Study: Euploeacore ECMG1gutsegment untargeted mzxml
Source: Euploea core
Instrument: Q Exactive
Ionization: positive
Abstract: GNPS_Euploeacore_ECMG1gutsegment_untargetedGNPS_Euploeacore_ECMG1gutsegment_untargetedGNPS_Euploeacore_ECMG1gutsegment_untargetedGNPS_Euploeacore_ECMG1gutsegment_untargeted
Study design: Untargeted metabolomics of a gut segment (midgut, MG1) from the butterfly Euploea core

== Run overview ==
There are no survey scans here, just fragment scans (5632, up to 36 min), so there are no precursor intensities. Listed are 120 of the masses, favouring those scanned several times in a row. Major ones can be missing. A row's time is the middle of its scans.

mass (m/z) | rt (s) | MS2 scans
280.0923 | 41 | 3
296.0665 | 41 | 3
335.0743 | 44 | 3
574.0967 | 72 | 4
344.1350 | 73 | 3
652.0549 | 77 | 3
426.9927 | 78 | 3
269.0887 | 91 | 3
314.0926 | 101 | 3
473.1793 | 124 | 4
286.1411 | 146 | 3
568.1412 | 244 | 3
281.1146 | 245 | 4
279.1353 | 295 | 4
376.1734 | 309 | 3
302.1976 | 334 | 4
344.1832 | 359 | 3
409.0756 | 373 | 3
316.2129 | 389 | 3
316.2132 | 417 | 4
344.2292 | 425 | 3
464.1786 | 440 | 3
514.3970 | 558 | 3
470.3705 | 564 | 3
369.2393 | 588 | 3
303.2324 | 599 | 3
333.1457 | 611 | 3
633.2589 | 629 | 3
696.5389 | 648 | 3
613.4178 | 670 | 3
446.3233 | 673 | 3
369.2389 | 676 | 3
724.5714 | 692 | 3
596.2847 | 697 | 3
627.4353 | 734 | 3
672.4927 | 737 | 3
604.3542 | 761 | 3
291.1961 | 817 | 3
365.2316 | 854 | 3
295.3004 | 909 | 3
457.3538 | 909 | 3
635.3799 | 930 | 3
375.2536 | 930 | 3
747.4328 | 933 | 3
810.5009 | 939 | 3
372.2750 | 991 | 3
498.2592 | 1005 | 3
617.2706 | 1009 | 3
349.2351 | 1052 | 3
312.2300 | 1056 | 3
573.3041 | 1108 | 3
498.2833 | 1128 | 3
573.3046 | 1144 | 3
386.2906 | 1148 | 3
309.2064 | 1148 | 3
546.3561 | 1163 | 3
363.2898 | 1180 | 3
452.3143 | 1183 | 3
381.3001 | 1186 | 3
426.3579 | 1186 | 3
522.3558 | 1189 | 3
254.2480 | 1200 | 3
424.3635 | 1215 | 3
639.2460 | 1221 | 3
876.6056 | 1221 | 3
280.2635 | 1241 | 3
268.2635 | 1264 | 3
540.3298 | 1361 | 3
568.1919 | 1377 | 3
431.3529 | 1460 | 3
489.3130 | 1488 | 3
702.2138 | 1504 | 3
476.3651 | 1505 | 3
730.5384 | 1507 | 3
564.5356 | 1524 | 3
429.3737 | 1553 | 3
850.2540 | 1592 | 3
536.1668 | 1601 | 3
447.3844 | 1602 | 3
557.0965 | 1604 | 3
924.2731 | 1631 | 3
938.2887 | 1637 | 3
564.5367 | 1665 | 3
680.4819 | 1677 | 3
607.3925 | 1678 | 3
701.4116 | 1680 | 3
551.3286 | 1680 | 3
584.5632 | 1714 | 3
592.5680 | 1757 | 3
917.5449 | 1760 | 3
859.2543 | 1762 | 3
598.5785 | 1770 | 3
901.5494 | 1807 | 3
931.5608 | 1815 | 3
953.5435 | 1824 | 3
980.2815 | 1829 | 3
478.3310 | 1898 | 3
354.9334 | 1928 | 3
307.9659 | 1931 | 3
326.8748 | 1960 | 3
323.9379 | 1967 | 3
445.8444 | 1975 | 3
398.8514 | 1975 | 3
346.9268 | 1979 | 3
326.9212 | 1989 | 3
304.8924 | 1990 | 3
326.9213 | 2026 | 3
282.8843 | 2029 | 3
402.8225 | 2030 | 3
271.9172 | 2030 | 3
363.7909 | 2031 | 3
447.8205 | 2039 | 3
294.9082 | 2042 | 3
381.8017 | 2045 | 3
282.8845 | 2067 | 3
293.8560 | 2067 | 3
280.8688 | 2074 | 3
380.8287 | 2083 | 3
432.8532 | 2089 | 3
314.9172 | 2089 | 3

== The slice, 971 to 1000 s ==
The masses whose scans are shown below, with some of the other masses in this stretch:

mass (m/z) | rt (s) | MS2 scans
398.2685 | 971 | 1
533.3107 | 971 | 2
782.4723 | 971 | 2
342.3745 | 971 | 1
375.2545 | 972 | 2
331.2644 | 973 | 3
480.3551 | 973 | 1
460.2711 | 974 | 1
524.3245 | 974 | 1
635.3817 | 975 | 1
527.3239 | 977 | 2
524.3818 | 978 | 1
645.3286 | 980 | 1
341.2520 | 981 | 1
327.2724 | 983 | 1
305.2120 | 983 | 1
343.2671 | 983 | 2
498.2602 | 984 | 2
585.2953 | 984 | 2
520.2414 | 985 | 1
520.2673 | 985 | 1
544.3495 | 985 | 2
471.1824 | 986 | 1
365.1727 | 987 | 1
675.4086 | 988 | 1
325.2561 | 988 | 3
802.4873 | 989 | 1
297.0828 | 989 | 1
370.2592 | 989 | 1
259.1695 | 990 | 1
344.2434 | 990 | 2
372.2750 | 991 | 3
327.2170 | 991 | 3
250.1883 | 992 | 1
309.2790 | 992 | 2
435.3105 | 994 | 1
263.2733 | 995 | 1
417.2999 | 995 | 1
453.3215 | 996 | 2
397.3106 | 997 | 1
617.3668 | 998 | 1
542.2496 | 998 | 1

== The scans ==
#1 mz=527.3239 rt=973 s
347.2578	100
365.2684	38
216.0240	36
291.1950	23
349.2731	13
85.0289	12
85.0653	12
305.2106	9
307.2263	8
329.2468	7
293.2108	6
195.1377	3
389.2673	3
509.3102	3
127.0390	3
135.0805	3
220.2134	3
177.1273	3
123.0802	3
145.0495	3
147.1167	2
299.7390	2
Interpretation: Tentative composition C28H47O9+. Confidence 0.57.
Peak formulas, by exact mass: m/z 365.2684 C22H37O4+; m/z 349.2731 C22H37O3+; m/z 347.2578 C22H35O3+; m/z 329.2468 C22H33O2+; m/z 307.2263 C19H31O3+; m/z 305.2106 C19H29O3+; m/z 293.2108 C18H29O3+; m/z 291.1950 C18H27O3+; m/z 85.0653 C5H9O+; m/z 85.0289 C4H5O2+

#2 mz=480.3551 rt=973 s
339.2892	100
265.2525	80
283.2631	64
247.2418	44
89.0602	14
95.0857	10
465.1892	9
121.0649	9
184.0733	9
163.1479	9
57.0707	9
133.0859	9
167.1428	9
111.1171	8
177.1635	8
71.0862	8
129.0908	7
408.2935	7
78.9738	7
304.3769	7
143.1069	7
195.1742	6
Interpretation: Low-mass fragments fit 163.1479 C12H19+, 143.1069 C8H15O2+, 121.0649 C8H9O+, 111.1171 C8H15+, 95.0857 C7H11+, 89.0602 C4H9O2+, 71.0862 C5H11+, 57.0707 C4H9+. Tentative formulas, best first: C24H50NO8+, score 0.16.

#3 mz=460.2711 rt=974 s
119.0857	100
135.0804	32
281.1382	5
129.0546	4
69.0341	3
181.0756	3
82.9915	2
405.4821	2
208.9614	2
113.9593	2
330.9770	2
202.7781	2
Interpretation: Low-mass fragments fit 119.0857 C9H11+. Tentative formulas, best first: C26H38NO6+, score 0.31.

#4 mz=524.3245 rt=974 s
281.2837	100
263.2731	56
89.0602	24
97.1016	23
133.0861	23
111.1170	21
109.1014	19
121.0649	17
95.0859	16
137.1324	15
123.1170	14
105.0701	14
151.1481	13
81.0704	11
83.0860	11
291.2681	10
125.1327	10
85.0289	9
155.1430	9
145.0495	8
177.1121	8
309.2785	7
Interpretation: Low-mass fragments fit 151.1481 C11H19+, 137.1324 C10H17+, 133.0861 C6H13O3+, 125.1327 C9H17+, 123.1170 C9H15+, 121.0649 C8H9O+, 111.1170 C8H15+, 109.1014 C8H13+, 105.0701 C8H9+, 97.1016 C7H13+, 95.0859 C7H11+, 89.0602 C4H9O2+, 85.0289 C4H5O2+, 83.0860 C6H11+, 81.0704 C6H9+. Tentative formulas, best first: C28H46NO8+, score 0.21; C25H50NO8S+, score 0.09.

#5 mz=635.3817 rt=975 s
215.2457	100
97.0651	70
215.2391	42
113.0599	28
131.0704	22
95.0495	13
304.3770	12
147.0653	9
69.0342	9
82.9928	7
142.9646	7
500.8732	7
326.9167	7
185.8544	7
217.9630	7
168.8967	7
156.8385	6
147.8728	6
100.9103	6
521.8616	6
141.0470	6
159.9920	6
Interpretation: Tentative composition C35H55O10+. Some main peaks are unassigned, so the spectrum may be mixed.

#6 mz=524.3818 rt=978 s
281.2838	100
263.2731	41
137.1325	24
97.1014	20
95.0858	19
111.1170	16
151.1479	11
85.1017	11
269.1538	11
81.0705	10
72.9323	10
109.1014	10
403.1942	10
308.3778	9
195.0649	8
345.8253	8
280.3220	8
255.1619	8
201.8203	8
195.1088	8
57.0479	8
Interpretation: Low-mass fragments fit 151.1479 C11H19+, 137.1325 C10H17+, 111.1170 C8H15+, 109.1014 C8H13+, 97.1014 C7H13+, 95.0858 C7H11+, 85.1017 C6H13+, 81.0705 C6H9+. Tentative formulas, best first: C26H54NO9+, score 0.21.

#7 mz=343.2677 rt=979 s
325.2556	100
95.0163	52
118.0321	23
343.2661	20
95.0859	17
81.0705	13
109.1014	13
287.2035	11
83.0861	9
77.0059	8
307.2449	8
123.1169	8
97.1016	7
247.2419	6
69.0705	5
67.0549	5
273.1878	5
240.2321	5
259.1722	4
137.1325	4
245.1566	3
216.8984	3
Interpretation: Likely formula C20H38O2S ([M+H]+, ion C20H39O2S+). Confidence 0.74.
Peak formulas, by exact mass: m/z 343.2661 C20H39O2S+ (precursor); m/z 325.2556 C20H37OS+; m/z 307.2449 C20H35S+; m/z 287.2035 C16H31O2S+; m/z 273.1878 C15H29O2S+; m/z 259.1722 C14H27O2S+; m/z 247.2419 C18H31+; m/z 123.1169 C9H15+; m/z 109.1014 C8H13+; m/z 97.1016 C7H13+; m/z 95.0859 C7H11+; m/z 95.0163 C2H7O2S+; m/z 83.0861 C6H11+; m/z 81.0705 C6H9+; m/z 77.0059 C2H5OS+; m/z 69.0705 C5H9+; m/z 67.0549 C5H7+
Ranked candidates for C20H38O2S [M+H]+: 0.18 CCCCCC=CCC=CCCCCCCCCS(=O)CCO (in silico); 0.82 not listed

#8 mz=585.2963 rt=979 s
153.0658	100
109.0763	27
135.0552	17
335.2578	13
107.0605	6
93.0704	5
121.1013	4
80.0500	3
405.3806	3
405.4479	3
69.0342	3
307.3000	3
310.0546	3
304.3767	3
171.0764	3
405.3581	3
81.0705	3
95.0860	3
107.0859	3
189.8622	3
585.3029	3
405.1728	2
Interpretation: Low-mass fragments fit 109.0763 C6H9N2+, 107.0605 C6H7N2+. Tentative formulas, best first: C35H41N2O6+, score 0.09.

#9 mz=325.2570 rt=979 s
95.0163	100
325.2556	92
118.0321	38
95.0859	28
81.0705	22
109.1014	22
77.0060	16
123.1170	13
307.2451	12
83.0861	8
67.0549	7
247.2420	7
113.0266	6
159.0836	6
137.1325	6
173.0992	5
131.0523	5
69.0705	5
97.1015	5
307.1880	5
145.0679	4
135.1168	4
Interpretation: Tentative composition C20H37OS+. Another ion of the same compound would help confirm this.

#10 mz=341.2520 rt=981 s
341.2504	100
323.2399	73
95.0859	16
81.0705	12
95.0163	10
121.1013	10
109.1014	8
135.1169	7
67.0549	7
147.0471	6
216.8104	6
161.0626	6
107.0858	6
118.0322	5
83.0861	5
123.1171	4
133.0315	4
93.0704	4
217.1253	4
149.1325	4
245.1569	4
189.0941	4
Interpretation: Low-mass fragments fit 149.1325 C11H17+, 135.1169 C10H15+, 123.1171 C9H15+, 121.1013 C9H13+, 109.1014 C8H13+, 107.0858 C8H11+, 95.0859 C7H11+, 93.0704 C7H9+, 83.0861 C6H11+, 81.0705 C6H9+, 67.0549 C5H7+. Tentative formulas, best first: C20H37O2S+, score 0.39.

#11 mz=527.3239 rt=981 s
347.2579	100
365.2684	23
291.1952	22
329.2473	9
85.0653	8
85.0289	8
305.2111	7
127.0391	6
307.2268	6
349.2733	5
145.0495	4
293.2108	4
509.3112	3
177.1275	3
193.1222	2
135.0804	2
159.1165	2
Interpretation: Tentative composition C28H47O9+. Confidence 0.57.
Peak formulas, by exact mass: m/z 365.2684 C22H37O4+; m/z 349.2733 C22H37O3+; m/z 347.2579 C22H35O3+; m/z 329.2473 C22H33O2+; m/z 307.2268 C19H31O3+; m/z 305.2111 C19H29O3+; m/z 291.1952 C18H27O3+; m/z 145.0495 C6H9O4+; m/z 127.0391 C6H7O3+; m/z 85.0653 C5H9O+; m/z 85.0289 C4H5O2+

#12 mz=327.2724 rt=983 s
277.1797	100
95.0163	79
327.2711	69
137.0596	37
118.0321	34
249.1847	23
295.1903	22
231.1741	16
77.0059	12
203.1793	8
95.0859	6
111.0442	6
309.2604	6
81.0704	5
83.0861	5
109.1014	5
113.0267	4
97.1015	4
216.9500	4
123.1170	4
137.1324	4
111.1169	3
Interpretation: Low-mass fragments fit 111.0442 C6H7O2+, 95.0859 C7H11+, 81.0704 C6H9+.

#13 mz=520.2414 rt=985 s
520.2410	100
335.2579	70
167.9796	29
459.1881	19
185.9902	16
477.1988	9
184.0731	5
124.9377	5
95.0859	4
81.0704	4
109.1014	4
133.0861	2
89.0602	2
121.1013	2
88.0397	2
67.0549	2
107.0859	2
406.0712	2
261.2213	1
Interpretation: Low-mass fragments fit 109.1014 C8H13+, 95.0859 C7H11+, 81.0704 C6H9+.

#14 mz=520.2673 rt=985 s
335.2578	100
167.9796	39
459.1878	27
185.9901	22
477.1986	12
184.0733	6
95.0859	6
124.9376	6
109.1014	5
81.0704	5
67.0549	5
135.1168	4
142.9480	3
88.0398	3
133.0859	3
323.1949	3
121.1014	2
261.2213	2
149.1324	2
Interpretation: Ion formula C24H43NO9P+; adduct and structure open.

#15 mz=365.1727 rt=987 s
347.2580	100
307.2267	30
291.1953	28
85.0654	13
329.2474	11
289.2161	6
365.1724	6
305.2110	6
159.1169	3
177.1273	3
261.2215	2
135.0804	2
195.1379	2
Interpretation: Ion formula C18H30KO5+; adduct and structure open. Another ion of the same compound would help confirm this. Some main peaks are unassigned, so the spectrum may be mixed.

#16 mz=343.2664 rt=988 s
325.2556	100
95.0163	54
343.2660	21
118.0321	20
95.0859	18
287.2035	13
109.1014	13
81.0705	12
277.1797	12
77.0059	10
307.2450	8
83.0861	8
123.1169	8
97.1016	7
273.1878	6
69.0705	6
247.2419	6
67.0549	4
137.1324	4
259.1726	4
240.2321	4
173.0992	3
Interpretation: Likely formula C20H38O2S ([M+H]+, ion C20H39O2S+). Confidence 0.74.
Peak formulas, by exact mass: m/z 343.2660 C20H39O2S+ (precursor); m/z 325.2556 C20H37OS+; m/z 307.2450 C20H35S+; m/z 287.2035 C16H31O2S+; m/z 273.1878 C15H29O2S+; m/z 259.1726 C14H27O2S+; m/z 247.2419 C18H31+; m/z 137.1324 C10H17+; m/z 123.1169 C9H15+; m/z 109.1014 C8H13+; m/z 97.1016 C7H13+; m/z 95.0859 C7H11+; m/z 95.0163 C2H7O2S+; m/z 83.0861 C6H11+; m/z 81.0705 C6H9+; m/z 77.0059 C2H5OS+; m/z 69.0705 C5H9+; m/z 67.0549 C5H7+
Ranked candidates for C20H38O2S [M+H]+: 0.18 CCCCCC=CCC=CCCCCCCCCS(=O)CCO (in silico); 0.82 not listed

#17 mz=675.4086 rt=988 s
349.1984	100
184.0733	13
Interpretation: Tentative composition C36H60NaO10+. Confidence 0.74.
Peak formulas, by exact mass: m/z 349.1984 C18H30NaO5+

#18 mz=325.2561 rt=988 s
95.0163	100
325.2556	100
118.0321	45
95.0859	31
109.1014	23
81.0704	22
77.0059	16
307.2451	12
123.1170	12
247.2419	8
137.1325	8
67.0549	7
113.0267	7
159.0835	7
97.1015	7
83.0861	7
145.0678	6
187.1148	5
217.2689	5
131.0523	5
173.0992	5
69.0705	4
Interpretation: Tentative composition C20H37OS+. Another ion of the same compound would help confirm this.

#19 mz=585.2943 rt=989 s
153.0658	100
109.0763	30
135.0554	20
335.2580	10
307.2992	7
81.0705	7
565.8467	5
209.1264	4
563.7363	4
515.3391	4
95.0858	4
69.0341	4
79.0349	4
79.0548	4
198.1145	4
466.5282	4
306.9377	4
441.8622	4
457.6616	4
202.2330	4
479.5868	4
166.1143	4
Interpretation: Low-mass fragments fit 109.0763 C6H9N2+, 81.0705 C6H9+.

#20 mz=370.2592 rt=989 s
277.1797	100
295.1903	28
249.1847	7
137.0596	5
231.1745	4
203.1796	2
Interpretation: Tentative composition C20H36NO5+. Confidence 0.84.
Peak formulas, by exact mass: m/z 295.1903 C17H27O4+; m/z 277.1797 C17H25O3+; m/z 249.1847 C16H25O2+; m/z 137.0596 C8H9O2+

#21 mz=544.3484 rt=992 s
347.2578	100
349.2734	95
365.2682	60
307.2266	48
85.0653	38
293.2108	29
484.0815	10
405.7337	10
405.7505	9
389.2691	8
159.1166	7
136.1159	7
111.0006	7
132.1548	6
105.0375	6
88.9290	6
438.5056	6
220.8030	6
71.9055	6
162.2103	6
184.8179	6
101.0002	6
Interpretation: Tentative composition C28H50NO9+. Confidence 0.81.
Peak formulas, by exact mass: m/z 365.2682 C22H37O4+; m/z 349.2734 C22H37O3+; m/z 347.2578 C22H35O3+; m/z 307.2266 C19H31O3+; m/z 293.2108 C18H29O3+; m/z 159.1166 C12H15+; m/z 85.0653 C5H9O+
Ranked candidates for C28H46O9 [M+NH4]+: 0.31 CCCCCCCCCCCCCCCc1cc(OC2OC(CO)C(O)C(O)C2O)cc(O)c1C(=O)O; 0.05 Satosporin B, CC1CC(C)C2C(C1)C(=O)C(C)C1C(C)CC(C)C(C(C)OC3OC(CO)C(O)C(O)C3O)OC(=O)C12; 0.64 not listed

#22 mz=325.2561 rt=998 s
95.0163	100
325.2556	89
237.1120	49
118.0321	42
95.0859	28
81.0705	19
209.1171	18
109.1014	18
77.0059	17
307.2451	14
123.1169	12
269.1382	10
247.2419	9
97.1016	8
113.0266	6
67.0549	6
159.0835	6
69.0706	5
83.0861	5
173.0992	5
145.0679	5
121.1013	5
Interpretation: Tentative composition C20H37OS+. Another ion of the same compound would help confirm this.

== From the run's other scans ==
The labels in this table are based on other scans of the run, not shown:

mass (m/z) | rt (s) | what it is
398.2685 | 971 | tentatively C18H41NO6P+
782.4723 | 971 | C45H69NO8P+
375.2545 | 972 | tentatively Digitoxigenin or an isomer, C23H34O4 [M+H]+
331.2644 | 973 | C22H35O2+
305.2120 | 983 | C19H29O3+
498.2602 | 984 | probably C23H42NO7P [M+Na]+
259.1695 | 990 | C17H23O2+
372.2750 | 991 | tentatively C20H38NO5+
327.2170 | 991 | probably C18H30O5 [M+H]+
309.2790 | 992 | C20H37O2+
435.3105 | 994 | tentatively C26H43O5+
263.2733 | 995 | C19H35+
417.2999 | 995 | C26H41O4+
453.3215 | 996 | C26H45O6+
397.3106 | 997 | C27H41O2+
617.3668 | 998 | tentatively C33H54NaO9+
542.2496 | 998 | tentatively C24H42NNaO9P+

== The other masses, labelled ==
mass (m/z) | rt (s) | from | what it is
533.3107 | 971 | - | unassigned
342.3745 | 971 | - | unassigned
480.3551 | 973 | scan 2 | unassigned
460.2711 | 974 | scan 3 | unassigned
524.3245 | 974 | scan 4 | unassigned
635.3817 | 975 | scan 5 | tentatively C35H55O10+ (the spectrum may be mixed)
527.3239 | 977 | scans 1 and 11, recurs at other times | tentatively C28H47O9+ (perhaps background, or a peak's tail)
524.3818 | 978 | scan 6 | unassigned
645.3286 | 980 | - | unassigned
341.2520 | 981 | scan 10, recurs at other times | unassigned (perhaps background, or a peak's tail)
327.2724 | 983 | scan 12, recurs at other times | unassigned (perhaps background, or a peak's tail)
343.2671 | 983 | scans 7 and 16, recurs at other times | probably C20H38O2S [M+H]+ (perhaps background, or a peak's tail)
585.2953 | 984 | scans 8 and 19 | unassigned
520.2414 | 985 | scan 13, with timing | probably [M+2Na-H]+ of the molecule that gives 498.2602 (C23H42NO7P)
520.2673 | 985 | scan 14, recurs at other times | probably C24H43NO9P+ (perhaps background, or a peak's tail)
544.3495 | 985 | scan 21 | tentatively C28H50NO9+
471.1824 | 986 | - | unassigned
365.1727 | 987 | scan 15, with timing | probably [M+K]+ of the molecule that gives 327.2170 (C18H30O5)
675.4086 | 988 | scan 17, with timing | probably [2M+Na]+ of the molecule that gives 327.2170 (C18H30O5)
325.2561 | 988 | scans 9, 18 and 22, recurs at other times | tentatively C20H37OS+ (perhaps background, or a peak's tail)
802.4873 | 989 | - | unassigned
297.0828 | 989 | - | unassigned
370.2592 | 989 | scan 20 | tentatively C20H36NO5+
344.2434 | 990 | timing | probably [M+NH4]+ of the molecule that gives 327.2170 (C18H30O5)
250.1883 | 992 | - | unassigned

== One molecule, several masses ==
- At 984 s, 2 masses probably come from one molecule, C23H42NO7P: 498.2602 [M+Na]+ and 520.2414 [M+2Na-H]+.
- At 991 s, 4 masses probably come from one molecule, C18H30O5: 327.2170 [M+H]+, 344.2434 [M+NH4]+, 365.1727 [M+K]+ and 675.4086 [2M+Na]+.